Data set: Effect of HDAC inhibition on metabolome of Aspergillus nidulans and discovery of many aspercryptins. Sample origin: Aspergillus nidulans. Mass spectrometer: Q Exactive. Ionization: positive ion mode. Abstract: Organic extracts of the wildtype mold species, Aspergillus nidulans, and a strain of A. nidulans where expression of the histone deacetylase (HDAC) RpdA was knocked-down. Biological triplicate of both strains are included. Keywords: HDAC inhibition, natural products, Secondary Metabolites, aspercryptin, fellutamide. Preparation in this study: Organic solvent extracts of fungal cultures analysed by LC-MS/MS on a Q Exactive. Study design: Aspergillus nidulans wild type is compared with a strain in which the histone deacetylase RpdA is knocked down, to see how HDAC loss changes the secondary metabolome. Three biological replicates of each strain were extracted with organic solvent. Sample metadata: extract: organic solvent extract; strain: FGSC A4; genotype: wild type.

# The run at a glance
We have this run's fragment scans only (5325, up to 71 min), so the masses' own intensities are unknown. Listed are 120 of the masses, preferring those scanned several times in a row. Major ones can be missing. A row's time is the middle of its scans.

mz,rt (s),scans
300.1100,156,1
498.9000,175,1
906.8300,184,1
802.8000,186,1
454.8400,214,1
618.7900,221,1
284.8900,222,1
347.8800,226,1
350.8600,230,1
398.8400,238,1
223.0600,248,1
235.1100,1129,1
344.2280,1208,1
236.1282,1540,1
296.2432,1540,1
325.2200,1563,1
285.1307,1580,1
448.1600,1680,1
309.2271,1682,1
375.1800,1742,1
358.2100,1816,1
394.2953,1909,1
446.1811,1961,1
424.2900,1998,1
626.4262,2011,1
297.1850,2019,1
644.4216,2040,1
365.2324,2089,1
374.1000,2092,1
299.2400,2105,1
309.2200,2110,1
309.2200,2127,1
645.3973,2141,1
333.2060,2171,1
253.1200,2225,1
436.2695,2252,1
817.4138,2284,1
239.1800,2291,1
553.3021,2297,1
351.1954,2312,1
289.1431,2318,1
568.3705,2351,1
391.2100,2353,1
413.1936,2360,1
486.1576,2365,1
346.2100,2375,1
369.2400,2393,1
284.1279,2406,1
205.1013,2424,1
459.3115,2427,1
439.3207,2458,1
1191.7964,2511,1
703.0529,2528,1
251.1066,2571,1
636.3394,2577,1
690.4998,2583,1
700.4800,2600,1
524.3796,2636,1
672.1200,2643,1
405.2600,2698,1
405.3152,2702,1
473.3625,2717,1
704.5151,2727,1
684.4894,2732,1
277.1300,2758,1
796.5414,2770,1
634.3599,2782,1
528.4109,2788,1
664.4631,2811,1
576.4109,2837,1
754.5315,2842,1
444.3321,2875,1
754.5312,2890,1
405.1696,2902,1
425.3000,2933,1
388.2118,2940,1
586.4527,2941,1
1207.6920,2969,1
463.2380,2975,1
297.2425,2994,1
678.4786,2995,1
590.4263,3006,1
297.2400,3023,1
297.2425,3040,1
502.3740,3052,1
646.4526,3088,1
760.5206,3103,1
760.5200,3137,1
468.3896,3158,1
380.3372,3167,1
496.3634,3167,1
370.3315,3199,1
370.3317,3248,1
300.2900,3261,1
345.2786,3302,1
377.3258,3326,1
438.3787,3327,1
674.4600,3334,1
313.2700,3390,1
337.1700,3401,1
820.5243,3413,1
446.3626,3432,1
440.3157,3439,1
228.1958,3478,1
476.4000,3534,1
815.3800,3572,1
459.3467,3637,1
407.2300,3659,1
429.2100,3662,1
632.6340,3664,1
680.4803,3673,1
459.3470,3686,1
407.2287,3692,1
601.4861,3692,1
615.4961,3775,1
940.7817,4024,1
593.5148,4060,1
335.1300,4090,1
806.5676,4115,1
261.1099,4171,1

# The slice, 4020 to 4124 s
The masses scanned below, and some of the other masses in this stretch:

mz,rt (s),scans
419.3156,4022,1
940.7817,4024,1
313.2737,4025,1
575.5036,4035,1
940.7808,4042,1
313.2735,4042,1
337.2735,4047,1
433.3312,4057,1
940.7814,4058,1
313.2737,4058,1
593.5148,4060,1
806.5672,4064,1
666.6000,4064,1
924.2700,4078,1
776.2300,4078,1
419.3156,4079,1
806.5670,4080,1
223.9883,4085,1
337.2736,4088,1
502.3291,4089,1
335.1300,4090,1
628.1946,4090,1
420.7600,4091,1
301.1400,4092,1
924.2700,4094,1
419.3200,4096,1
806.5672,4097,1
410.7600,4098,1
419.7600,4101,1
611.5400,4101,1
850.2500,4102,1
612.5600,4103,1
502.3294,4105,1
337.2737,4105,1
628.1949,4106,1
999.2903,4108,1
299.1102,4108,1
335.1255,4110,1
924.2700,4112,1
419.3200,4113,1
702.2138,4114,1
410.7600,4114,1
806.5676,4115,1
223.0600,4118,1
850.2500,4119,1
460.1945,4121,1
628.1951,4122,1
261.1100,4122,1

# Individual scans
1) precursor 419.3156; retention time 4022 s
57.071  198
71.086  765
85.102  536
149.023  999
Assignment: Likely formula C26H42O4 ([M+H]+, ion C26H43O4+).
Peak formulas, by exact mass: 149.023 C8H5O3+ | 85.102 C6H13+ | 71.086 C5H11+ | 57.071 C4H9+

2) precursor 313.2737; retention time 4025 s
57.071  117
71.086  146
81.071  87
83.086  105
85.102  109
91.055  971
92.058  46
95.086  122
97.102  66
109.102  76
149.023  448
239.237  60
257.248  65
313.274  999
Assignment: A weak lead: MG 16:0, C19H38O4, [M+H-H2O]+.
Peak formulas, by exact mass: 313.274 precursor | 257.248 C16H33O2+ loss of C3H4O | 239.237 C16H31O+ loss of C3H6O2 | 109.102 C8H13+ | 97.102 C7H13+ | 95.086 C7H11+ | 91.055 C7H7+ | 85.102 C6H13+ | 83.086 C6H11+ | 81.071 C6H9+ | 71.086 C5H11+ | 57.071 C4H9+

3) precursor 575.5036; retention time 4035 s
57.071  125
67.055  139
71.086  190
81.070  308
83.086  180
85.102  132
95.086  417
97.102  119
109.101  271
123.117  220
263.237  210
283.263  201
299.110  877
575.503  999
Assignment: Composition C37H67O4+; not identified further. Likely class: Glycerolipids.
Peak formulas, by exact mass: 575.503 precursor | 283.263 C18H35O2+ | 263.237 C18H31O+ | 123.117 C9H15+ | 109.101 C8H13+ | 97.102 C7H13+ | 95.086 C7H11+ | 85.102 C6H13+ | 83.086 C6H11+ | 81.070 C6H9+ | 71.086 C5H11+ | 67.055 C5H7+ | 57.071 C4H9+

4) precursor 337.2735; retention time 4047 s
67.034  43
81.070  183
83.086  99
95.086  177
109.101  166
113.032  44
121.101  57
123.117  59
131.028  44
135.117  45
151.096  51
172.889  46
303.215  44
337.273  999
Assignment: [M+H]+ of C21H36O3; a weak lead is Pregnanetriol, CC(O)C1(O)CCC2C3CCC4CC(O)CCC4(C)C3CCC21C or something close to it.
Ranked candidates for C21H36O3 [M+H]+: Pregnanetriol, CC(O)C1(O)CCC2C3CCC4CC(O)CCC4(C)C3CCC21C (0.43) | CC1C=CCCCC(C)CC(C)C(=O)C(C)(C)C(O)CC(=O)CC1 (0.05) | CC12CCCCC1CCC1C2CCC2(C)C(CC(O)(O)O)CCC12 (0.05) | not listed (0.47)
Peak formulas, by exact mass: 337.273 precursor | 135.117 C10H15+ | 123.117 C9H15+ | 121.101 C9H13+ | 109.101 C8H13+ | 95.086 C7H11+ | 83.086 C6H11+ | 81.070 C6H9+

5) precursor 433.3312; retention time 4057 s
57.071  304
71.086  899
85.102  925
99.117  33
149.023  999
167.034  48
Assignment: Likely formula C27H44O4 ([M+H]+, ion C27H45O4+). Likely class: Benzene and substituted derivatives.
Ranked candidates for C27H44O4 [M+H]+: CC(C)CCCCCCCOC(=O)c1ccccc1C(=O)OCCCCCCC(C)C (0.14) | 2-O-decyl 1-O-nonyl benzene-1,2-dicarboxylate, CCCCCCCCCCOC(=O)c1ccccc1C(=O)OCCCCCCCCC (0.09) | not listed (0.77)
Peak formulas, by exact mass: 167.034 C8H7O4+ | 149.023 C8H5O3+ | 85.102 C6H13+ | 71.086 C5H11+ | 57.071 C4H9+

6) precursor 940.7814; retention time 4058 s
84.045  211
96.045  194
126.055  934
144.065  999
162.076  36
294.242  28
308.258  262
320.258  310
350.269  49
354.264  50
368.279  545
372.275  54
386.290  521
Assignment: Low-mass fragments fit 144.065 C6H10NO3+, 126.055 C6H8NO2+, 96.045 C5H6NO+, 84.045 C4H6NO+. Often a marker: 84.045 (glutamate or glutamine fragment); isomers are possible.

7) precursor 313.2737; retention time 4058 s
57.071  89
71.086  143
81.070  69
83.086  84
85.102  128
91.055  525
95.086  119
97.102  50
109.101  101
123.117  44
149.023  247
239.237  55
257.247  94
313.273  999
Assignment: A weak lead: MG 16:0, C19H38O4, [M+H-H2O]+.
Peak formulas, by exact mass: 313.273 precursor | 257.247 C16H33O2+ loss of C3H4O | 239.237 C16H31O+ loss of C3H6O2 | 123.117 C9H15+ | 109.101 C8H13+ | 97.102 C7H13+ | 95.086 C7H11+ | 91.055 C7H7+ | 85.102 C6H13+ | 83.086 C6H11+ | 81.070 C6H9+ | 71.086 C5H11+ | 57.071 C4H9+

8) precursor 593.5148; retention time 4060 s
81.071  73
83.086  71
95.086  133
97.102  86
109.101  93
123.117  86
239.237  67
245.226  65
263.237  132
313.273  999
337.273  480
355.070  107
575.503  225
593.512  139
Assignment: Composition C37H69O5+; not identified further.

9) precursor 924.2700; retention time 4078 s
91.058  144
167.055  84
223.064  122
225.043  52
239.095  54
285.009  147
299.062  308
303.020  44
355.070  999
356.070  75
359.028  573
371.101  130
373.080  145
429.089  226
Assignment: Reads as siloxane background ion.

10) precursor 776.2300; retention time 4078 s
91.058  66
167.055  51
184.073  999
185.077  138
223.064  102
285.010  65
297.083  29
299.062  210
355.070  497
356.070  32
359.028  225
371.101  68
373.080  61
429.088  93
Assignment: Reads as siloxane background ion.

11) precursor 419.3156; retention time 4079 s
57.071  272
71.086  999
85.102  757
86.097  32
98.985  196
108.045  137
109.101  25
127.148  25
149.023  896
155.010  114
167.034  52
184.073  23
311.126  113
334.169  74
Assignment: Likely formula C26H42O4 ([M+H]+, ion C26H43O4+). Likely class: Benzene and substituted derivatives.
Peak formulas, by exact mass: 167.034 C8H7O4+ | 149.023 C8H5O3+ | 85.102 C6H13+ | 71.086 C5H11+ | 57.071 C4H9+

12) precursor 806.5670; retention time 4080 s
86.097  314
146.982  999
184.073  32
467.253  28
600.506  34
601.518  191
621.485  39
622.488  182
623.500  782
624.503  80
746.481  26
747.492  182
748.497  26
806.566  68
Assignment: Best ion formula, uncertain: C44H82NNaO8P+.
Peak formulas, by exact mass: 806.566 precursor | 601.518 C37H70NaO4+ | 146.982 C2H5NaO4P+ | 86.097 C5H12N+

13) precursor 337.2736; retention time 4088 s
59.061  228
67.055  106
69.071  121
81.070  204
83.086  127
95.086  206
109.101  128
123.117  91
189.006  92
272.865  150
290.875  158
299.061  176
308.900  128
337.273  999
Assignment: Composition C21H37O3+; not identified further.
Peak formulas, by exact mass: 337.273 precursor | 123.117 C9H15+ | 109.101 C8H13+ | 95.086 C7H11+ | 83.086 C6H11+ | 81.070 C6H9+ | 69.071 C5H9+ | 67.055 C5H7+

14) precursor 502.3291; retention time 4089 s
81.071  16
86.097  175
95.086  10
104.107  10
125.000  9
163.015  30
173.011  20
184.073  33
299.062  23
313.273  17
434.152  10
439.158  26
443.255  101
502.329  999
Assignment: Best ion formula, uncertain: C26H49NO6P+. Likely class: Glycerophospholipids.
Peak formulas, by exact mass: 502.329 precursor | 443.255 C23H40O6P+ loss of C3H9N | 184.073 C5H15NO4P+ | 163.015 C5H8O4P+ | 125.000 C2H6O4P+ | 104.107 C5H14NO+ | 95.086 C7H11+ | 86.097 C5H12N+ | 81.071 C6H9+

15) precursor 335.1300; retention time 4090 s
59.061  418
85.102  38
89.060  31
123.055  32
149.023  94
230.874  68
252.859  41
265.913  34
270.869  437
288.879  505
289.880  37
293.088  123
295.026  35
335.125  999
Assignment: Low-mass fragments fit 123.055 C6H7N2O+, 89.060 C4H9O2+, 85.102 C6H13+.

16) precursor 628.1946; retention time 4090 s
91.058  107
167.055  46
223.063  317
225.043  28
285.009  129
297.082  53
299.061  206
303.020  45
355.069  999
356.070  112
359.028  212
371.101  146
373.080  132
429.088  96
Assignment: Reads as siloxane background ion.

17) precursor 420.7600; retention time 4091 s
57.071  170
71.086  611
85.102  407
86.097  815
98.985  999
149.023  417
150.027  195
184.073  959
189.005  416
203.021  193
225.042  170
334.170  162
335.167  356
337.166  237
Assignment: Low-mass fragments fit 86.097 C5H12N+, 85.102 C6H13+, 71.086 C5H11+.

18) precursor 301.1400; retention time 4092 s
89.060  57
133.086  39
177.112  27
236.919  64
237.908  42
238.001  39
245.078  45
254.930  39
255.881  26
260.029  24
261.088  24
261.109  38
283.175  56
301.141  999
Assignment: Precursor loses C4H8 to 245.078. Low-mass fragments fit 133.086 C6H13O3+, 89.060 C4H9O2+. Often a marker: 133.086 (polyethylene glycol unit), 89.060 (polyethylene glycol unit); isomers are possible.

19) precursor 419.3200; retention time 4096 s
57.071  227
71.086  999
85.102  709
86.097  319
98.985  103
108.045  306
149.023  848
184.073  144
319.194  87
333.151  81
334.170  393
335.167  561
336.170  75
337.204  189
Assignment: Low-mass fragments fit 108.045 C6H6NO+, 86.097 C5H12N+, 85.102 C6H13+, 71.086 C5H11+.

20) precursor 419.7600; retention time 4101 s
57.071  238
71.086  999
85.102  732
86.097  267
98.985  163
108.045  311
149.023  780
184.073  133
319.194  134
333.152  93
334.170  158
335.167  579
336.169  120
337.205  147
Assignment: Low-mass fragments fit 108.045 C6H6NO+, 86.097 C5H12N+, 85.102 C6H13+, 71.086 C5H11+.

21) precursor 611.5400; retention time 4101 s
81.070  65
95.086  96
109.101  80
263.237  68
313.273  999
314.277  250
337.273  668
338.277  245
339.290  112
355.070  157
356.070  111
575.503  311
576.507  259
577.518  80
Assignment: Low-mass fragments fit 109.101 C8H13+, 95.086 C7H11+, 81.070 C6H9+.

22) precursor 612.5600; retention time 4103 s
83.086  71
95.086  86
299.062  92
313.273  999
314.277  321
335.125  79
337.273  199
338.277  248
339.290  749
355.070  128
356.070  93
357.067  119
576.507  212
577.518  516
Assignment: Low-mass fragments fit 95.086 C7H11+, 83.086 C6H11+.

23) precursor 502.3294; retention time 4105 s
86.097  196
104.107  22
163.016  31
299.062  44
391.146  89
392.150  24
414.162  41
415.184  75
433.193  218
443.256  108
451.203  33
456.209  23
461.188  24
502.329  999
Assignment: Low-mass fragments fit 104.107 C5H14NO+, 86.097 C5H12N+.

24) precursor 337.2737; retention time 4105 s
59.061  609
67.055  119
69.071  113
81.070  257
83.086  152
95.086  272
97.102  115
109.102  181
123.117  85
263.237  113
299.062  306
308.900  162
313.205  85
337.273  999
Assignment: Best ion formula, uncertain: C21H37O3+.

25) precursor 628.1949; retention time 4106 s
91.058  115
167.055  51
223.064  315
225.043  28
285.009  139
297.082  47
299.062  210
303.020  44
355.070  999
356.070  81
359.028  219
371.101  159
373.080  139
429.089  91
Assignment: Reads as siloxane background ion.

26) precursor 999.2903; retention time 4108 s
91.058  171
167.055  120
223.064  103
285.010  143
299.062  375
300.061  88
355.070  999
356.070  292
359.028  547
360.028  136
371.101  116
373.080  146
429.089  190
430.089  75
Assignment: Reads as siloxane background ion.

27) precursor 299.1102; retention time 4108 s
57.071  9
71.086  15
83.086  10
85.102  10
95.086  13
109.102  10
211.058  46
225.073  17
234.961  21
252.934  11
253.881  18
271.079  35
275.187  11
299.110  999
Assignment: Best ion formula, uncertain: C12H20NaO7+.
Ranked candidates for C12H20O7 [M+Na]+: Triethyl citrate, CCOC(=O)CC(O)(CC(=O)OCC)C(=O)OCC (0.34) | not listed (0.66)
Peak formulas, by exact mass: 299.110 precursor | 271.079 C10H16NaO7+ loss of C2H4 | 225.073 C9H14NaO5+ loss of C3H6O2 | 211.058 C8H12NaO5+ loss of C4H8O2 | 109.102 C8H13+ | 95.086 C7H11+ | 85.102 C6H13+ | 83.086 C6H11+ | 71.086 C5H11+ | 57.071 C4H9+

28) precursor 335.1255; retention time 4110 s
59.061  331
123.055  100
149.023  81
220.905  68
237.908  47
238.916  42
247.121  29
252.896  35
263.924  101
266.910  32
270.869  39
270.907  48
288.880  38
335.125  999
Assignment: Low-mass fragments fit 123.055 C6H7N2O+.

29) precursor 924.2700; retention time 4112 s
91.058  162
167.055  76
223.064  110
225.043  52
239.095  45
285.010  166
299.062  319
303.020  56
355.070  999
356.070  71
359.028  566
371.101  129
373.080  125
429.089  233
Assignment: Reads as siloxane background ion.

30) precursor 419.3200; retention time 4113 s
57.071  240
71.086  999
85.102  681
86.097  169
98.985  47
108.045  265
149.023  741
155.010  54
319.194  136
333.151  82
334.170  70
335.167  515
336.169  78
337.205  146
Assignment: Low-mass fragments fit 108.045 C6H6NO+, 86.097 C5H12N+, 85.102 C6H13+, 71.086 C5H11+.

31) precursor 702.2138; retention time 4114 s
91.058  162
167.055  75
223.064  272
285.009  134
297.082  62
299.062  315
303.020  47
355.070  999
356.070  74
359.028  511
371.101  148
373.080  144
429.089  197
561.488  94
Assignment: Reads as siloxane background ion.

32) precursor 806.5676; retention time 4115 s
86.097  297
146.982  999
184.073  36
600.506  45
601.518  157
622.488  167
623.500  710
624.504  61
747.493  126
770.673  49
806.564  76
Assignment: Best ion formula, uncertain: C44H82NNaO8P+. Likely class: Glycerophospholipids.
Peak formulas, by exact mass: 806.564 precursor | 747.493 C41H73NaO8P+ loss of C3H9N | 601.518 C37H70NaO4+ | 146.982 C2H5NaO4P+ | 86.097 C5H12N+

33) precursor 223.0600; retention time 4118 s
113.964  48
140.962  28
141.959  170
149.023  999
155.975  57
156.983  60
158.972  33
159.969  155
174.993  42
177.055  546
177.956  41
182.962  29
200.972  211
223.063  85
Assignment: Best ion formula, uncertain: C11H11O5+. This spectrum alone may not be enough to confirm it.
Peak formulas, by exact mass: 223.063 precursor | 177.055 C10H9O3+ loss of CH2O2 | 149.023 C8H5O3+ loss of C3H6O2

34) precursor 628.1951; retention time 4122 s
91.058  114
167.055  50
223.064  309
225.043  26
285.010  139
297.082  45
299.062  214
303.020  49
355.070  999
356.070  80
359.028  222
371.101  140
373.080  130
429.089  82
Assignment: Reads as siloxane background ion.

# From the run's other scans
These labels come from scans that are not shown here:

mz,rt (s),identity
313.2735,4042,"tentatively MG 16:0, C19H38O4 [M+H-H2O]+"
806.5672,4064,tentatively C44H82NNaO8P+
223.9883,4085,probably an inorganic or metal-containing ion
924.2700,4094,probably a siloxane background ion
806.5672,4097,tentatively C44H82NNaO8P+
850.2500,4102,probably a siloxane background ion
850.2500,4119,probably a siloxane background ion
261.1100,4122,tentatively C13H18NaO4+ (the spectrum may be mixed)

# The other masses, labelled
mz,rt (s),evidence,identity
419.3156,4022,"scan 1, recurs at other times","probably C26H42O4 [M+H]+ (perhaps background, or a peak's tail)"
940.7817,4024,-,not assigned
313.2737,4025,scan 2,"tentatively MG 16:0, C19H38O4 [M+H-H2O]+"
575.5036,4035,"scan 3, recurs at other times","C37H67O4+ (perhaps background, or a peak's tail)"
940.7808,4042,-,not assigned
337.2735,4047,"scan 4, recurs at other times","tentatively Pregnanetriol or an isomer, C21H36O3 [M+H]+ (perhaps background, or a peak's tail)"
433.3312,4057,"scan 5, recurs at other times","probably C27H44O4 [M+H]+ (perhaps background, or a peak's tail)"
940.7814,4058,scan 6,not assigned
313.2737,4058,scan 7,"tentatively MG 16:0, C19H38O4 [M+H-H2O]+"
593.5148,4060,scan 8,probably C37H69O5+
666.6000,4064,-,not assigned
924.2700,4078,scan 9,probably a siloxane background ion
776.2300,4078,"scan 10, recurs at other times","probably a siloxane background ion (perhaps background, or a peak's tail)"
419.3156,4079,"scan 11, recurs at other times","probably C26H42O4 [M+H]+ (perhaps background, or a peak's tail)"
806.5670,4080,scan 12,tentatively C44H82NNaO8P+
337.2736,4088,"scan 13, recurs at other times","C21H37O3+ (perhaps background, or a peak's tail)"
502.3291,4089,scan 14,tentatively C26H49NO6P+
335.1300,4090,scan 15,not assigned
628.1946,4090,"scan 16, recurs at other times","probably a siloxane background ion (perhaps background, or a peak's tail)"
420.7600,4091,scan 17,not assigned
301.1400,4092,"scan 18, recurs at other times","not assigned (perhaps background, or a peak's tail)"
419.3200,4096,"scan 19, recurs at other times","not assigned (perhaps background, or a peak's tail)"
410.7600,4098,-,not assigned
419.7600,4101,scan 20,not assigned
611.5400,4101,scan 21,not assigned
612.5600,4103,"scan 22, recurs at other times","not assigned (perhaps background, or a peak's tail)"
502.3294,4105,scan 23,not assigned
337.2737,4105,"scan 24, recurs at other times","tentatively C21H37O3+ (perhaps background, or a peak's tail)"
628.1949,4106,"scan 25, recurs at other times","probably a siloxane background ion (perhaps background, or a peak's tail)"
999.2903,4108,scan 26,probably a siloxane background ion
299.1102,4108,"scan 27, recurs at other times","tentatively C12H20NaO7+ (perhaps background, or a peak's tail)"
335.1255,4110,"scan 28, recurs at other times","not assigned (perhaps background, or a peak's tail)"
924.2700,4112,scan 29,probably a siloxane background ion
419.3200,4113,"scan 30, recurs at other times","not assigned (perhaps background, or a peak's tail)"
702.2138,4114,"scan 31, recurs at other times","probably a siloxane background ion (perhaps background, or a peak's tail)"
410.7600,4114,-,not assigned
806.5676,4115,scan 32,tentatively C44H82NNaO8P+
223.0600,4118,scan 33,tentatively C11H11O5+
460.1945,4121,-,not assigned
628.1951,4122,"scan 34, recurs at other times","probably a siloxane background ion (perhaps background, or a peak's tail)"